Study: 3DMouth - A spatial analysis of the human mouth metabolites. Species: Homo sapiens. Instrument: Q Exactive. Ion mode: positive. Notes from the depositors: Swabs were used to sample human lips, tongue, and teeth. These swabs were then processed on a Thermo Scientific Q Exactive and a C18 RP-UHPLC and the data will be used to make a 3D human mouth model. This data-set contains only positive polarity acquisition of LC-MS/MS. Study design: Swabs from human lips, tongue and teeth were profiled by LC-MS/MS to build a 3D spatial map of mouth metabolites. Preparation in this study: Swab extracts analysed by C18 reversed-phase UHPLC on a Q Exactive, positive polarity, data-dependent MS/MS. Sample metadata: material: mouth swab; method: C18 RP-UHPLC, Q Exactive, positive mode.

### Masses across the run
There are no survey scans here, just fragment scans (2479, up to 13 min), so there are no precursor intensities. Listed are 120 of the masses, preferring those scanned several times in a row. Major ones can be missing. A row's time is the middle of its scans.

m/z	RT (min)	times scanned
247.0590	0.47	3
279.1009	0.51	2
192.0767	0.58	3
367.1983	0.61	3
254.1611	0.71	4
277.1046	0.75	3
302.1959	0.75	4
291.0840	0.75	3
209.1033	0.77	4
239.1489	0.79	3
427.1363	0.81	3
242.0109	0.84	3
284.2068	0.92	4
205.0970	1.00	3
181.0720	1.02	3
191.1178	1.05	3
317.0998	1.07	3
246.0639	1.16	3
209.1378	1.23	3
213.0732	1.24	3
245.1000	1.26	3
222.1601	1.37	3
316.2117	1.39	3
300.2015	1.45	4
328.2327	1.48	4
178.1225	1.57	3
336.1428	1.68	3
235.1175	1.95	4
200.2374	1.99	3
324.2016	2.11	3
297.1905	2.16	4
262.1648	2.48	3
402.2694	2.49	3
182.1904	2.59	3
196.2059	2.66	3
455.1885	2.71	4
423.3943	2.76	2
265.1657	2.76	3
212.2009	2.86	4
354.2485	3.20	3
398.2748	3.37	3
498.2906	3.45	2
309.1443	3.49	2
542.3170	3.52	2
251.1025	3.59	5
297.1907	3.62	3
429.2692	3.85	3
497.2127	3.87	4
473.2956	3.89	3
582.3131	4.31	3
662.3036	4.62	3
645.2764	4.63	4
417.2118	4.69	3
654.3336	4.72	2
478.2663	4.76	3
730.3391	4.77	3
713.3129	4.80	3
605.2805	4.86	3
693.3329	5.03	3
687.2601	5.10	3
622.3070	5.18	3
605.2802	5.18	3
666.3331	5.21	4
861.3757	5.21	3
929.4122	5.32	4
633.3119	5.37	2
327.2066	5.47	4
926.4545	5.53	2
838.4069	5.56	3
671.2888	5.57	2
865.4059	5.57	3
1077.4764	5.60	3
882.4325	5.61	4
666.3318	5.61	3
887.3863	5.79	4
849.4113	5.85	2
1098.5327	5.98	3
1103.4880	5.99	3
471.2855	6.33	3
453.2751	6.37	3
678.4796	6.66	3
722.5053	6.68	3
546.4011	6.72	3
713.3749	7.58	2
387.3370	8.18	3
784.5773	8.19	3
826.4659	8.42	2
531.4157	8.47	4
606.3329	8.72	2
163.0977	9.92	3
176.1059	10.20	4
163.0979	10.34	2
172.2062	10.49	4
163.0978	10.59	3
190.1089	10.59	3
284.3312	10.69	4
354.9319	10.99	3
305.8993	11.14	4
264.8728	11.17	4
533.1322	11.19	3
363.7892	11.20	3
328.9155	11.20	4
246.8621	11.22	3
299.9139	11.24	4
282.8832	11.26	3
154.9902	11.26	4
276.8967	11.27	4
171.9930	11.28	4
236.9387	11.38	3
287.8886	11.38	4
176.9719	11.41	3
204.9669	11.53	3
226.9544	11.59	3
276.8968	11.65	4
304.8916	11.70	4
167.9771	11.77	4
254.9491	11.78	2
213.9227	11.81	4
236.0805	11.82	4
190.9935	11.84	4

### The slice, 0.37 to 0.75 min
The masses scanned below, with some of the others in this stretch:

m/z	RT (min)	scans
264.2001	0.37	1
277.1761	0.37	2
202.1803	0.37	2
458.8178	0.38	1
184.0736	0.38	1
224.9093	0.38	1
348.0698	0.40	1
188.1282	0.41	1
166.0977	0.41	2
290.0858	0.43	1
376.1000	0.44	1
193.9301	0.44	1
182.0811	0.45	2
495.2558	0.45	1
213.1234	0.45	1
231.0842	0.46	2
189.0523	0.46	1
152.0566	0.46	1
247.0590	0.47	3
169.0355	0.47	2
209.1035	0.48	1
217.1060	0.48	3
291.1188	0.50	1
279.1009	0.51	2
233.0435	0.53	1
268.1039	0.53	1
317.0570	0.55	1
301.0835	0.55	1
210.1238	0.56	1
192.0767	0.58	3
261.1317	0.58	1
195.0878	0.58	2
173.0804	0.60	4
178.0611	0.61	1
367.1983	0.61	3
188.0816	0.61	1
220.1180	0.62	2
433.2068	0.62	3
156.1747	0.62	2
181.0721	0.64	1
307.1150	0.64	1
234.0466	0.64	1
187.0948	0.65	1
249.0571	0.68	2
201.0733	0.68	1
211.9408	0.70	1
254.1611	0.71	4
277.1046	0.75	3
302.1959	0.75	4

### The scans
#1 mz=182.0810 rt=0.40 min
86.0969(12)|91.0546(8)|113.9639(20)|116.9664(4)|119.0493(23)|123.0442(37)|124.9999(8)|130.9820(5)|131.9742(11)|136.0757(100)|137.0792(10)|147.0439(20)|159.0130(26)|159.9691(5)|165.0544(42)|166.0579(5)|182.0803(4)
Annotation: Likely Tyrosine, NC(Cc1ccc(O)cc1)C(=O)O (C9H11NO3, [M+H]+).
Peak assignments:
  91.0546 C7H7+ benzyl/tropylium
  119.0493 C8H7O+ (loss of CH5NO2)
  123.0442 C7H7O2+ (loss of C2H5NO)
  136.0757 C8H10NO+ tyrosine immonium
  147.0439 C9H7O2+ (loss of H2O + NH3)
  165.0544 C9H9O3+ (loss of NH3)
  182.0803 C9H12NO3+ (precursor)
Ranked candidates for C9H11NO3 [M+H]+:
  Tyrosine, NC(Cc1ccc(O)cc1)C(=O)O: 89%
  other: 11%

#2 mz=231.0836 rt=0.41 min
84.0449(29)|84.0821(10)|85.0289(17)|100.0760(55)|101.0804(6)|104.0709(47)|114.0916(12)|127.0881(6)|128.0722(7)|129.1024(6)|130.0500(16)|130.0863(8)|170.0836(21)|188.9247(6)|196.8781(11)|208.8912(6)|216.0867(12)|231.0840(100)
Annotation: Low-mass fragments fit 100.0760 C5H10NO+. No confident formula. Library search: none.

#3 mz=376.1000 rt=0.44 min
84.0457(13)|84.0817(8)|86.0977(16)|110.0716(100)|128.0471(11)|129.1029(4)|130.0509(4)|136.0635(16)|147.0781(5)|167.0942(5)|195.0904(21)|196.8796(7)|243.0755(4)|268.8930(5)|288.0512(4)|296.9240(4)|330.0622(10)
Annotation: Low-mass fragments fit 110.0716 C5H8N3+, 84.0817 C5H10N+. No confident formula. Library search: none.

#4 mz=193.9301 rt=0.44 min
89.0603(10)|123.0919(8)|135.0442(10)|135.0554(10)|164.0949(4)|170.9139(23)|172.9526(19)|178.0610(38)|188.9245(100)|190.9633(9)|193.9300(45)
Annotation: Reads as iron adduct ion (FeC3H5NO3Cl+).

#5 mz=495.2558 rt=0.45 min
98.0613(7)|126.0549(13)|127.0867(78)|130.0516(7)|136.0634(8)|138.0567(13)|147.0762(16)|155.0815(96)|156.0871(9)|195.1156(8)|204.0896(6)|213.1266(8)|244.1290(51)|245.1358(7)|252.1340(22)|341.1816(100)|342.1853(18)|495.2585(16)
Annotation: Ion C22H35N6O7+, likely [M+H]+ of C22H34N6O7; structure open. Class: Polypeptides.
Peak assignments:
  98.0613 C5H8NO+
  126.0549 C6H8NO2+
  127.0867 C6H11N2O+
  147.0762 C5H11N2O3+
  204.0896 C9H10N5O+
  244.1290 C10H18N3O4+
  245.1358 C8H17N6O3+
  341.1816 C15H25N4O5+ (loss of C7H10N2O2)
  495.2585 C22H35N6O7+ (precursor)
Ranked candidates for C22H34N6O7 [M+H]+:
  NCC(=O)N1CCCC1C(=O)N1CCCC1C(=O)N1CCCC1C(=O)NC(CCC(N)=O)C(=O)O (in silico): 23%
  other: 77%

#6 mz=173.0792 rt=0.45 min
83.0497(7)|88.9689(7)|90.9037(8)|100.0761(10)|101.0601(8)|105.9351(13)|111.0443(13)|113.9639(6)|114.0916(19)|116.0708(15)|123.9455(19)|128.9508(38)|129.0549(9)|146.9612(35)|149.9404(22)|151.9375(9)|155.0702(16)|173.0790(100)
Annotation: Reads as inorganic or metal-containing ion. A better scan would help confirm this.

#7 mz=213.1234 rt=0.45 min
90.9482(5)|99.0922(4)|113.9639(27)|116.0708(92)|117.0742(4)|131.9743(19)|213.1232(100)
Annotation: Ion formula C10H17N2O3+; adduct and structure open. Class: Carboxylic acids and derivatives. May be an in-source fragment.
Peak assignments:
  99.0922 C5H11N2+ (loss of C5H6O3)
  116.0708 C5H10NO2+ (loss of C5H7NO)
  213.1232 C10H17N2O3+ (precursor)

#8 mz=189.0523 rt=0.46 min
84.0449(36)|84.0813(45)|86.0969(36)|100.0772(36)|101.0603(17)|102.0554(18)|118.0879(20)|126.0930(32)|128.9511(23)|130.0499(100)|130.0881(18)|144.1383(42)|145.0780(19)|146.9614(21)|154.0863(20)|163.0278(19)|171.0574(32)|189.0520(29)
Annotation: Low-mass fragments fit 130.0499 C5H8NO3+, 102.0554 C4H8NO2+, 101.0603 C5H9O2+, 84.0449 C4H6NO+. No confident formula. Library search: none.

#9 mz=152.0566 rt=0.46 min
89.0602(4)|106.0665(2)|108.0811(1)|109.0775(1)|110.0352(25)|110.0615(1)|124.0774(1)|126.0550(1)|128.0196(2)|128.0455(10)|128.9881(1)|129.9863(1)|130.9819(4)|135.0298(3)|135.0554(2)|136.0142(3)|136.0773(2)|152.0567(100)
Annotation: Ion formula C5H6N5O+; adduct and structure open.
Peak assignments:
  110.0352 C4H4N3O+ (loss of CH2N2)
  135.0298 C5H3N4O+ (loss of NH3)
  152.0567 C5H6N5O+ (precursor)

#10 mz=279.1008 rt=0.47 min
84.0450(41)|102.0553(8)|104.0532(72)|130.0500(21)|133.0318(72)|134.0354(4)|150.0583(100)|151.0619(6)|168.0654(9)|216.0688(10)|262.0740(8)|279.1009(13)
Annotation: Neutral formula C10H18N2O5S ([M+H]+); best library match gamma-Glutamylmethionine, SMILES CSCCC(N=C(O)CCC(N)C(=O)O)C(=O)O. Class: Organic acids and derivatives > Carboxylic acids and derivatives.
Peak assignments:
  84.0450 C4H6NO+ (loss of C6H13NO4S)
  102.0553 C4H8NO2+ (loss of C6H11NO3S)
  104.0532 C4H10NS+ (loss of C6H9NO5)
  130.0500 C5H8NO3+ (loss of C5H11NO2S)
  133.0318 C5H9O2S+ (loss of C5H10N2O3)
  150.0583 C5H12NO2S+ (loss of C5H7NO3)
  168.0654 C8H10NO3+
  216.0688 C9H14NO3S+ (loss of CH5NO2)
  262.0740 C10H16NO5S+ (loss of NH3)
  279.1009 C10H19N2O5S+ (precursor)

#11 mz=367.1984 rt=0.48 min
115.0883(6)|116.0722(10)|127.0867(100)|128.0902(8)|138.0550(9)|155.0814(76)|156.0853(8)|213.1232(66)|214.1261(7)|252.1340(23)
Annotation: Likely NCC(=O)N1CCCC1C(=O)N1CCCC1C(=O)N1CCCC1C(=O)O or a close isomer (C17H26N4O5, [M+H]+). Class: Polypeptides.
Peak assignments:
  127.0867 C6H11N2O+
  138.0550 C7H8NO2+
  213.1232 C10H17N2O3+ (loss of C7H10N2O2)
  252.1340 C12H18N3O3+ (loss of C5H9NO2)

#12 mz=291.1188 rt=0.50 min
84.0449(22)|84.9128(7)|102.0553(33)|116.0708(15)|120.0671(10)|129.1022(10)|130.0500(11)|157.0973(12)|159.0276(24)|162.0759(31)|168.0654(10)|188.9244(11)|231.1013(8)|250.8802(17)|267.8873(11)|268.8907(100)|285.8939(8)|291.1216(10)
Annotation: Ion C11H19N2O7+, likely [M+H]+ of C11H18N2O7; structure open.

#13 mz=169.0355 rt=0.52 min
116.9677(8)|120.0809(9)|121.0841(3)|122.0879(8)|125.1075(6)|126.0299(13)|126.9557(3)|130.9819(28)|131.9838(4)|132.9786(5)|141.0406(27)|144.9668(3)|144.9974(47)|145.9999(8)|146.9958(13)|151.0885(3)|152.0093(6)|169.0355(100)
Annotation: Ion formula C5H5N4O3+; adduct and structure open.

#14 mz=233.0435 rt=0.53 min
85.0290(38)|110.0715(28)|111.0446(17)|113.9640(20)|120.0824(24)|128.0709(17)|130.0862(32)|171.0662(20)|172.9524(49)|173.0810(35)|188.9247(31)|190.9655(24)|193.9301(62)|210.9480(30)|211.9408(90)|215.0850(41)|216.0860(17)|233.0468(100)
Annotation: Reads as inorganic or metal-containing ion. A better scan would help confirm this.

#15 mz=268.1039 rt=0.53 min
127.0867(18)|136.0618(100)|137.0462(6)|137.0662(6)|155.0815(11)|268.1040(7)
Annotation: Tentatively Adenosine, Nc1ncnc2c1ncn2C1OC(CO)C(O)C1O (C10H13N5O4, [M+H]+).
Peak assignments:
  127.0867 C6H11N2O+ (loss of C4H3N3O3)
  136.0618 C5H6N5+ (loss of C5H8O4)
  137.0462 C5H5N4O+ (loss of C5H9NO3)
  268.1040 C10H14N5O4+ (precursor)
Ranked candidates for C10H13N5O4 [M+H]+:
  Adenosine, Nc1ncnc2c1ncn2C1OC(CO)C(O)C1O: 51%
  5-[(6-aminopurin-9-yl)methyl]oxolane-2,3,4-triol, Nc1ncnc2c1ncn2CC1OC(O)C(O)C1O: 4%
  other: 45%

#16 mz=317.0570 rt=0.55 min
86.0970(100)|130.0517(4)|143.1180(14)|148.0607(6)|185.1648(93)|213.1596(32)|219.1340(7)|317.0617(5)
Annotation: Elutes with scan 10, and together they fit one molecule, C10H18N2O5S, as [M+H]+ there and [M+K]+ here. The ion is then C10H18KN2O5S+.

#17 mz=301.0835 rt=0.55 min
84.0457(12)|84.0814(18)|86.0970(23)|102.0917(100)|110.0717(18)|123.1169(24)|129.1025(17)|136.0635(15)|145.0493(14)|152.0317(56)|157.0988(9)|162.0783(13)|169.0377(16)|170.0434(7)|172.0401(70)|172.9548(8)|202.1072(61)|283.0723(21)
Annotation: Comes out with scan 10, and together they fit one molecule, C10H18N2O5S, as [M+H]+ there and [M+Na]+ here. From this scan alone: Low-mass fragments fit 123.1169 C9H15+, 86.0970 C5H12N+, 84.0814 C5H10N+. Formula candidates: C10H18N2NaO5S+, score 0.08. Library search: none.

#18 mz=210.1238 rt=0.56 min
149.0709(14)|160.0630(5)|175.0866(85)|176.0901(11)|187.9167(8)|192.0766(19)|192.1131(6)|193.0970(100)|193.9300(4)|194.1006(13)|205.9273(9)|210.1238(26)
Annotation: Ion C10H16N3O2+, likely [M+H]+ of C10H15N3O2; structure open. Class: Benzene and substituted derivatives.
Peak assignments:
  149.0709 C8H9N2O+ (loss of C2H7NO)
  175.0866 C10H11N2O+ (loss of H2O + NH3)
  192.1131 C10H14N3O+ (loss of H2O)
  193.0970 C10H13N2O2+ (loss of NH3)
  210.1238 C10H16N3O2+ (precursor)

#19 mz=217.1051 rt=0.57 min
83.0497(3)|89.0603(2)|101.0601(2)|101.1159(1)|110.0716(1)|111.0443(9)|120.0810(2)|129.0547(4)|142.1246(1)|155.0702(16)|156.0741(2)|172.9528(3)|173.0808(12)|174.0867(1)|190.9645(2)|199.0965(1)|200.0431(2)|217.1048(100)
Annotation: Low-mass fragments fit 120.0810 C8H10N+, 110.0716 C5H8N3+, 89.0603 C4H9O2+. No confident formula. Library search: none.

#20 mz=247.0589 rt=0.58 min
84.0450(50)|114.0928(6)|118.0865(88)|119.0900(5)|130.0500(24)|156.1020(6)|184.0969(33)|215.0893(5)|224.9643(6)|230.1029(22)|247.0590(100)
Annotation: Low-mass fragments fit 130.0500 C5H8NO3+, 118.0865 C5H12NO2+, 84.0450 C4H6NO+. No confident formula. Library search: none.

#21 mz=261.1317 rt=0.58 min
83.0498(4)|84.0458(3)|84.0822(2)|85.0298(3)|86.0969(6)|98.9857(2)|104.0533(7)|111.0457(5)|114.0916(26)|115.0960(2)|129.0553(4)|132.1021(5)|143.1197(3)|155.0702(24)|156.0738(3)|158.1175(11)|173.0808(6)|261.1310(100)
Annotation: Low-mass fragments fit 86.0969 C5H12N+, 83.0498 C5H7O+. No confident formula. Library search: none.

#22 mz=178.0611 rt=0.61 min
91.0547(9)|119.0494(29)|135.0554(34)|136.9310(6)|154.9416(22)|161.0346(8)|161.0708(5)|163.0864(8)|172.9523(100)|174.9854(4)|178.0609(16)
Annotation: Ion formula C8H8N3O2+; adduct and structure open.

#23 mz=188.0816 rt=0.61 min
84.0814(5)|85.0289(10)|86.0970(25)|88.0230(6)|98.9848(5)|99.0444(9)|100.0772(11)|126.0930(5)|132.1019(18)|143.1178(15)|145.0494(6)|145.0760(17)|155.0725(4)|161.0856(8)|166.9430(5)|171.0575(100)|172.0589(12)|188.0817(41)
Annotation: Ion formula C10H10N3O+; adduct and structure open. A better scan would help confirm this.

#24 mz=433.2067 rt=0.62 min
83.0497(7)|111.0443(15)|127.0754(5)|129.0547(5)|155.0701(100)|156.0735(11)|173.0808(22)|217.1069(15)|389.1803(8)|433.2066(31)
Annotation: Tentatively 1,4,7,14,17,20-hexaoxacyclohexacosane-8,13,21,26-tetrone, O=C1CCCCC(=O)OCCOCCOC(=O)CCCCC(=O)OCCOCCO1 (C20H32O10, [M+H]+). Class: Carboxylic acids and derivatives.
Peak assignments:
  83.0497 C5H7O+
  111.0443 C6H7O2+
  127.0754 C7H11O2+
  129.0547 C6H9O3+
  217.1069 C10H17O5+
  389.1803 C18H29O9+ (loss of C2H4O)
  433.2066 C20H33O10+ (precursor)
Ranked candidates for C20H32O10 [M+H]+:
  1,4,7,14,17,20-hexaoxacyclohexacosane-8,13,21,26-tetrone, O=C1CCCCC(=O)OCCOCCOC(=O)CCCCC(=O)OCCOCCO1: 67%
  other: 33%

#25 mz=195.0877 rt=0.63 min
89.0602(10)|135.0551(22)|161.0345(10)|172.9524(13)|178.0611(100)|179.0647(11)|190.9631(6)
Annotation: Ion formula C8H11N4O2+; adduct and structure open.
Peak assignments:
  135.0551 C7H7N2O+ (loss of CH4N2O)
  178.0611 C8H8N3O2+ (loss of NH3)
Ranked candidates for C8H10N4O2 [M+H]+:
  [3-(carbamoylamino)phenyl]urea, NC(=O)Nc1cccc(NC(N)=O)c1: 38%
  3-(2-carbamoylhydrazinyl)benzamide, NC(=O)NNc1cccc(C(N)=O)c1: 4%
  other: 58%

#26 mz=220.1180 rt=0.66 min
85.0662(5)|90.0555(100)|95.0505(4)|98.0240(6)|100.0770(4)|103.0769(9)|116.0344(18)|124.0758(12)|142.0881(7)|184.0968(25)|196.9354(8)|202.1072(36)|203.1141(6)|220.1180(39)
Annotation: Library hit: pantothenic acid; C9H17NO5; [M+H]+; CC(C)(CO)C(O)C(=O)NCCC(=O)O. Compound class: Organic oxygen compounds / Organooxygen compounds.
Peak assignments:
  90.0555 C3H8NO2+ (loss of C6H10O3)
  98.0240 C4H4NO2+
  116.0344 C4H6NO3+ (loss of C5H12O2)
  124.0758 C7H10NO+
  184.0968 C9H14NO3+ (loss of 2 H2O)
  202.1072 C9H16NO4+ (loss of H2O)
  220.1180 C9H18NO5+ (precursor)

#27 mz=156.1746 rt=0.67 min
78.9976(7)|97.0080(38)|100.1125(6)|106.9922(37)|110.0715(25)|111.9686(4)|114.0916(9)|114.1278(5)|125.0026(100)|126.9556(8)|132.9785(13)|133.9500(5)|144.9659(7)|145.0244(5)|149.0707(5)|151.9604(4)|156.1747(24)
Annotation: Ion formula C10H22N+; adduct and structure open. Some main peaks are unassigned, so the spectrum may be mixed.

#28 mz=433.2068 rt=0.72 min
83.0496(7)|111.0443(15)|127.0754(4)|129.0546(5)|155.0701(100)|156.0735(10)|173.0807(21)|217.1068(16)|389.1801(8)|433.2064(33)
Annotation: Tentatively 1,4,7,14,17,20-hexaoxacyclohexacosane-8,13,21,26-tetrone, O=C1CCCCC(=O)OCCOCCOC(=O)CCCCC(=O)OCCOCCO1 (C20H32O10, [M+H]+). Class: Carboxylic acids and derivatives.
Peak assignments:
  83.0496 C5H7O+
  111.0443 C6H7O2+
  127.0754 C7H11O2+
  129.0546 C6H9O3+
  217.1068 C10H17O5+
  389.1801 C18H29O9+ (loss of C2H4O)
  433.2064 C20H33O10+ (precursor)
Ranked candidates for C20H32O10 [M+H]+:
  1,4,7,14,17,20-hexaoxacyclohexacosane-8,13,21,26-tetrone, O=C1CCCCC(=O)OCCOCCOC(=O)CCCCC(=O)OCCOCCO1: 67%
  other: 33%

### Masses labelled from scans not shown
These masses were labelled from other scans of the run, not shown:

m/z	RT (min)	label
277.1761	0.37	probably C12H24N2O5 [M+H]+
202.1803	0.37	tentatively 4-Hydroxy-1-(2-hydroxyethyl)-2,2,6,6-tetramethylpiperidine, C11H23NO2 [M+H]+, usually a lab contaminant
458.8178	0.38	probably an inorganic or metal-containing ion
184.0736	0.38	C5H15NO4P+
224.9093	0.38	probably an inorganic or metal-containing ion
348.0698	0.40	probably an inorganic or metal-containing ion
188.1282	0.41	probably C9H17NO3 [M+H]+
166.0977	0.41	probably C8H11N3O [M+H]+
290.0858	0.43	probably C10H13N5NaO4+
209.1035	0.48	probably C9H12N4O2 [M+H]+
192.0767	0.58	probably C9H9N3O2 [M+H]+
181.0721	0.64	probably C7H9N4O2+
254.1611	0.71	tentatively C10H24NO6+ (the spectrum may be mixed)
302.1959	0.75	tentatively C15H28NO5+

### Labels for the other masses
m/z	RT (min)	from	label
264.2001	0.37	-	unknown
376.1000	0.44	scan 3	unknown
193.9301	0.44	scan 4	probably an iron adduct ion
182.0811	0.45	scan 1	likely Tyrosine, C9H11NO3 [M+H]+
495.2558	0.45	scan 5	probably C22H34N6O7 [M+H]+
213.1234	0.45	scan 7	C10H17N2O3+
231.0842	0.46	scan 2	unknown
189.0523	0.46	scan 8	unknown
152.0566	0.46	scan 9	C5H6N5O+
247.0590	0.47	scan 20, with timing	probably [M+K]+ of the molecule that gives 209.1035 (C9H12N4O2)
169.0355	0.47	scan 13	probably C5H5N4O3+
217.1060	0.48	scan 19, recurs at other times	unknown (perhaps background, or a peak's tail)
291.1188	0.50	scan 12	probably C11H18N2O7 [M+H]+
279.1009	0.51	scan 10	putatively gamma-Glutamylmethionine, C10H18N2O5S [M+H]+
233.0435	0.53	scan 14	probably an inorganic or metal-containing ion
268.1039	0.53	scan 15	tentatively Adenosine, C10H13N5O4 [M+H]+
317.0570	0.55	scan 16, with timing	probably [M+K]+ of the molecule that gives 279.1009 (putatively gamma-Glutamylmethionine)
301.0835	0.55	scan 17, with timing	probably [M+Na]+ of the molecule that gives 279.1009 (putatively gamma-Glutamylmethionine)
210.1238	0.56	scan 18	probably C10H15N3O2 [M+H]+
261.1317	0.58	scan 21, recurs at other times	unknown (perhaps background, or a peak's tail)
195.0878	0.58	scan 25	C8H11N4O2+
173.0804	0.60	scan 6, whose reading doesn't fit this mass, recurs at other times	unknown (perhaps background, or a peak's tail)
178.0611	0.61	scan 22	probably C8H8N3O2+
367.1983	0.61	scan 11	likely NCC(=O)N1CCCC1C(=O)N1CCCC1C(=O)N1CCCC1C(=O)O or an isomer, C17H26N4O5 [M+H]+
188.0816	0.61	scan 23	probably C10H10N3O+
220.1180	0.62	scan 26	putatively pantothenic acid, C9H17NO5 [M+H]+
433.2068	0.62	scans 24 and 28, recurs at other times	tentatively 1,4,7,14,17,20-hexaoxacyclohexacosane-8,13,21,26-tetrone, C20H32O10 [M+H]+, usually a lab contaminant (perhaps background, or a peak's tail)
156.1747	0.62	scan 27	probably C10H22N+ (the spectrum may be mixed)
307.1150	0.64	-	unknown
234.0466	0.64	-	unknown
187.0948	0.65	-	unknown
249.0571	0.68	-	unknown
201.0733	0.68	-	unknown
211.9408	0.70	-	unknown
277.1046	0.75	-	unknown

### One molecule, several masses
- At 0.48 min, 2 masses probably come from one molecule, C9H12N4O2: 209.1035 [M+H]+ and 247.0590 [M+K]+.
- At 0.51 min, 3 masses probably come from one molecule, putatively gamma-Glutamylmethionine (C10H18N2O5S): 279.1009 [M+H]+, 301.0835 [M+Na]+ and 317.0570 [M+K]+.